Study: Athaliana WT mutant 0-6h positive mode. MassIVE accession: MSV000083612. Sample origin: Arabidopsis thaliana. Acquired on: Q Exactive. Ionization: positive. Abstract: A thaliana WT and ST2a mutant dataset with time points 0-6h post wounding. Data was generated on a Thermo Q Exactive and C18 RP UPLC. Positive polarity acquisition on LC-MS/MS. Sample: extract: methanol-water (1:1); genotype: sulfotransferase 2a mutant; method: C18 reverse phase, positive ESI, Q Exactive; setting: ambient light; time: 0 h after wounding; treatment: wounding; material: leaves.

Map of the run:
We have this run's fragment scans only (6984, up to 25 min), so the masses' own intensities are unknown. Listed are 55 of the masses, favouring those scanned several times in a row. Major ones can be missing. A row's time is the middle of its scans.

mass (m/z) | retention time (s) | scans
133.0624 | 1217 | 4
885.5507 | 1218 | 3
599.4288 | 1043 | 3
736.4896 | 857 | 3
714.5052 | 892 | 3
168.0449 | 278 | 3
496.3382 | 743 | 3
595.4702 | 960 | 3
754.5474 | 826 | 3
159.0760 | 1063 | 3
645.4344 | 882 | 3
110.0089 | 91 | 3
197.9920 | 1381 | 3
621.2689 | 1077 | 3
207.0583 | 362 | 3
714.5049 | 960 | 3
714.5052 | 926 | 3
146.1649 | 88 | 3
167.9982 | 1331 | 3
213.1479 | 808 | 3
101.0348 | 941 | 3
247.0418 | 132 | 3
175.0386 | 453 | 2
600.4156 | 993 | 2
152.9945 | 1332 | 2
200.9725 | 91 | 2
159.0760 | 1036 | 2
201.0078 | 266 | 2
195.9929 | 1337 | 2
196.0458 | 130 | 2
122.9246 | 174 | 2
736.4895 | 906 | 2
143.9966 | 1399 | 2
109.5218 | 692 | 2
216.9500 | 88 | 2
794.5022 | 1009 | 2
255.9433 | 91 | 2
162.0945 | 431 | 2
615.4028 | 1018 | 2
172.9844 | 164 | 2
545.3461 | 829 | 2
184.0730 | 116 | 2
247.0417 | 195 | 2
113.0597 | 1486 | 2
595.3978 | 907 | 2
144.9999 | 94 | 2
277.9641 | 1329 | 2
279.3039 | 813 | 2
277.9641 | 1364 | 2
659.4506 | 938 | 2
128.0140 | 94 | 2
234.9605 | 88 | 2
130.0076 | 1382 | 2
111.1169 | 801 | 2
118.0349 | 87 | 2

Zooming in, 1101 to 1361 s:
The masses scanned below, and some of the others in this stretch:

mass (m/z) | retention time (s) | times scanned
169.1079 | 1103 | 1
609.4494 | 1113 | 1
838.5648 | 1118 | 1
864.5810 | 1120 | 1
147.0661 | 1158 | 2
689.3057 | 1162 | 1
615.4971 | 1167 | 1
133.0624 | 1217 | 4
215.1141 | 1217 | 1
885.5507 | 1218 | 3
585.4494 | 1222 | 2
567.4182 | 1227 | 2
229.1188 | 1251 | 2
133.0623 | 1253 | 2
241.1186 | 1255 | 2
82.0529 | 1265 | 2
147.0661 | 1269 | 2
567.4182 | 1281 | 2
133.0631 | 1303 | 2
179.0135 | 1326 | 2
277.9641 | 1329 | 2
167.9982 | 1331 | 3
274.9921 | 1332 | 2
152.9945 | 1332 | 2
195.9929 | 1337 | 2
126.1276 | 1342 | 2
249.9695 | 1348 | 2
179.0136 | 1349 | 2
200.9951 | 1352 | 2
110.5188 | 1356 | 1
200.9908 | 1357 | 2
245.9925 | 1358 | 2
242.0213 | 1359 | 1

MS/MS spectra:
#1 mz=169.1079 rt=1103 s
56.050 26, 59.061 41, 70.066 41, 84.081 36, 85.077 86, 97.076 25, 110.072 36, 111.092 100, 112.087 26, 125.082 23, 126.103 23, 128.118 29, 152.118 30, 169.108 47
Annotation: Ion formula C7H13N4O+; adduct and structure open.
Peaks: 56.050 C3H6N+; 59.061 C2H7N2+; 70.066 C4H8N+; 84.081 C5H10N+; 85.077 C4H9N2+; 97.076 C5H9N2+; 110.072 C5H8N3+; 111.092 C6H11N2+; 112.087 C5H10N3+; 125.082 C5H9N4+; 126.103 C6H12N3+; 169.108 C7H13N4O+ precursor

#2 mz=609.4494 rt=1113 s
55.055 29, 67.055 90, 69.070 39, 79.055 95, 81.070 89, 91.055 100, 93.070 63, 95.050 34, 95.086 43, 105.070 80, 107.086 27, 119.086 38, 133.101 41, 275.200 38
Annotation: Best ion formula, uncertain: C39H61O5+.
Peaks: 55.055 C4H7+; 67.055 C5H7+; 69.070 C5H9+; 79.055 C6H7+; 81.070 C6H9+; 91.055 C7H7+; 93.070 C7H9+; 95.050 C6H7O+; 95.086 C7H11+; 105.070 C8H9+; 107.086 C8H11+; 119.086 C9H11+; 133.101 C10H13+; 275.200 C18H27O2+

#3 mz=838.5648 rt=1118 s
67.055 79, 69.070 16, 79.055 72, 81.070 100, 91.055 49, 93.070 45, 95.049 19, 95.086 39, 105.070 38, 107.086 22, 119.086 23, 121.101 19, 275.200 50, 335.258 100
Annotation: Fragments with one fitting formula: 121.101 C9H13+, 119.086 C9H11+, 107.086 C8H11+, 105.070 C8H9+, 95.086 C7H11+, 95.049 C6H7O+, 93.070 C7H9+, 91.055 C7H7+, 81.070 C6H9+, 79.055 C6H7+, 69.070 C5H9+, 67.055 C5H7+. Often a marker: 91.055 (benzyl or tropylium); isomers are possible. Formula: undetermined. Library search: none.

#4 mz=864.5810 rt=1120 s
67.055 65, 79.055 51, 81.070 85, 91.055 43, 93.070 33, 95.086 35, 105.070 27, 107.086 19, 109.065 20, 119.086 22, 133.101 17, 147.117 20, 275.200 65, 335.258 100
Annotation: C48H82NO12+; most likely C48H78O12 as [M+NH4]+. No structure assigned.
Peaks: 67.055 C5H7+; 79.055 C6H7+; 81.070 C6H9+; 91.055 C7H7+; 93.070 C7H9+; 95.086 C7H11+; 105.070 C8H9+; 107.086 C8H11+; 109.065 C7H9O+; 119.086 C9H11+; 133.101 C10H13+; 147.117 C11H15+; 275.200 C18H27O2+; 335.258 C21H35O3+

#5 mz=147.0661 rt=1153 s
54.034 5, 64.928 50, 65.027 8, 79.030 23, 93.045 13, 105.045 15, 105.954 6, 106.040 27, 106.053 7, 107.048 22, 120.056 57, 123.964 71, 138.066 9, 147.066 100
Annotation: Ion formula C7H7N4+; adduct and structure open.
Peaks: 54.034 C3H4N+; 65.027 C4H3N+•; 79.030 C4H3N2+; 93.045 C5H5N2+; 105.045 C6H5N2+; 106.040 C5H4N3+; 106.053 C6H6N2+•; 107.048 C5H5N3+•; 120.056 C6H6N3+; 147.066 C7H7N4+ precursor

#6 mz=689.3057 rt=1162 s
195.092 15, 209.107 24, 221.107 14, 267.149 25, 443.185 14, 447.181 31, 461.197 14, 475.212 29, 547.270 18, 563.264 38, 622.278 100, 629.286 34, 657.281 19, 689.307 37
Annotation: Mass differences fit CH4O to 657.281, C2H4O2 to 629.286. Tentative formulas, best first: C38H45N2O10+ 0.14. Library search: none.

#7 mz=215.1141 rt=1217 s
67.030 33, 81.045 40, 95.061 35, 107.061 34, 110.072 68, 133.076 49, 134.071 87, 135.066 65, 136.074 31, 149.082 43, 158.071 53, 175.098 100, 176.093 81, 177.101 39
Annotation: Fragments with one fitting formula: 133.076 C8H9N2+, 110.072 C5H8N3+, 107.061 C6H7N2+, 95.061 C5H7N2+, 81.045 C4H5N2+, 67.030 C3H3N2+. Often a marker: 110.072 (histidine immonium); isomers are possible. Formula: undetermined. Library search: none.

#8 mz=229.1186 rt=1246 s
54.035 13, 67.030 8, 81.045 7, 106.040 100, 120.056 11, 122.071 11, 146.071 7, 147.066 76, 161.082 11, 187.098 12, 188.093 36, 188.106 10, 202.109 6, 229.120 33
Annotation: Best ion formula, uncertain: C11H13N6+. Another ion of the same compound would help confirm this.
Peaks: 54.035 C3H4N+; 67.030 C3H3N2+; 81.045 C4H5N2+; 106.040 C5H4N3+; 120.056 C6H6N3+; 122.071 C6H8N3+; 146.071 C8H8N3+; 147.066 C7H7N4+; 161.082 C8H9N4+; 187.098 C10H11N4+; 188.093 C9H10N5+; 202.109 C10H12N5+; 229.120 C11H13N6+ precursor

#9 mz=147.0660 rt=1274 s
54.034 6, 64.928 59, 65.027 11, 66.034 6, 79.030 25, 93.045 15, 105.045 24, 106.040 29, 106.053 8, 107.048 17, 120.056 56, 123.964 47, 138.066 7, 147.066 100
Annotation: Ion formula C7H7N4+; adduct and structure open.
Peaks: 54.034 C3H4N+; 65.027 C4H3N+•; 66.034 C4H4N+; 79.030 C4H3N2+; 93.045 C5H5N2+; 105.045 C6H5N2+; 106.040 C5H4N3+; 106.053 C6H6N2+•; 107.048 C5H5N3+•; 120.056 C6H6N3+; 147.066 C7H7N4+ precursor

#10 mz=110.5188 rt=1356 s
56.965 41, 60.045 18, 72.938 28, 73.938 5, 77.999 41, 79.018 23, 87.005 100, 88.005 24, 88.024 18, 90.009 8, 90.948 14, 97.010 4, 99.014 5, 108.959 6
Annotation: Formula: undetermined. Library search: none.

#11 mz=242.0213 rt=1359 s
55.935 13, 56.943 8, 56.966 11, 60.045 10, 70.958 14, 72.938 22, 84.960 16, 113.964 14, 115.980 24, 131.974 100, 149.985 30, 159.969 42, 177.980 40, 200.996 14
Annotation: Reads as inorganic or metal-containing ion.

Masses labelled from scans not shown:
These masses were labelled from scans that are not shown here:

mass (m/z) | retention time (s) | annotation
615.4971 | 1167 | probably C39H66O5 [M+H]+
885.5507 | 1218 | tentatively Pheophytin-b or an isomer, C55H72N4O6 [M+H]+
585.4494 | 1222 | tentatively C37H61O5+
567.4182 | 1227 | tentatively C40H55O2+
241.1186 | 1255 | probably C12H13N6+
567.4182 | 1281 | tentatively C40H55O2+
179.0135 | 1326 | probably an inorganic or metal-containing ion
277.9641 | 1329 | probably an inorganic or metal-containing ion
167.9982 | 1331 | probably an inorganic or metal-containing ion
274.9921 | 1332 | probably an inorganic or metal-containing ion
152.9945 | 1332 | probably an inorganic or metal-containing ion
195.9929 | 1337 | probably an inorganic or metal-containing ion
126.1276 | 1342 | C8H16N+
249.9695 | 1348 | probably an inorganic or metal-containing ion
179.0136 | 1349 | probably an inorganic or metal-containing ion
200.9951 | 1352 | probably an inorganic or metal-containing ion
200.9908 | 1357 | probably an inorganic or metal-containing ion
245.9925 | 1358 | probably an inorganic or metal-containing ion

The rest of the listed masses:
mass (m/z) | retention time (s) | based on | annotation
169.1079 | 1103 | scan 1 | C7H13N4O+
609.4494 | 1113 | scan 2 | tentatively C39H61O5+
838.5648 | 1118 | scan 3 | no label
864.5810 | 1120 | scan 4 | probably C48H78O12 [M+NH4]+
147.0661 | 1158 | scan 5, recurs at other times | C7H7N4+ (perhaps background, or a peak's tail)
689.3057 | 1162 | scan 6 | no label
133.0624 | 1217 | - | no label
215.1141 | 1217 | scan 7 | no label
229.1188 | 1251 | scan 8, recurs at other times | tentatively C11H13N6+ (perhaps background, or a peak's tail)
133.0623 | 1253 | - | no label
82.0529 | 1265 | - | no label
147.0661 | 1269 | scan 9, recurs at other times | C7H7N4+ (perhaps background, or a peak's tail)
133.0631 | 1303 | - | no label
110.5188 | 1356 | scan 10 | no label
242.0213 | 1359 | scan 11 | probably an inorganic or metal-containing ion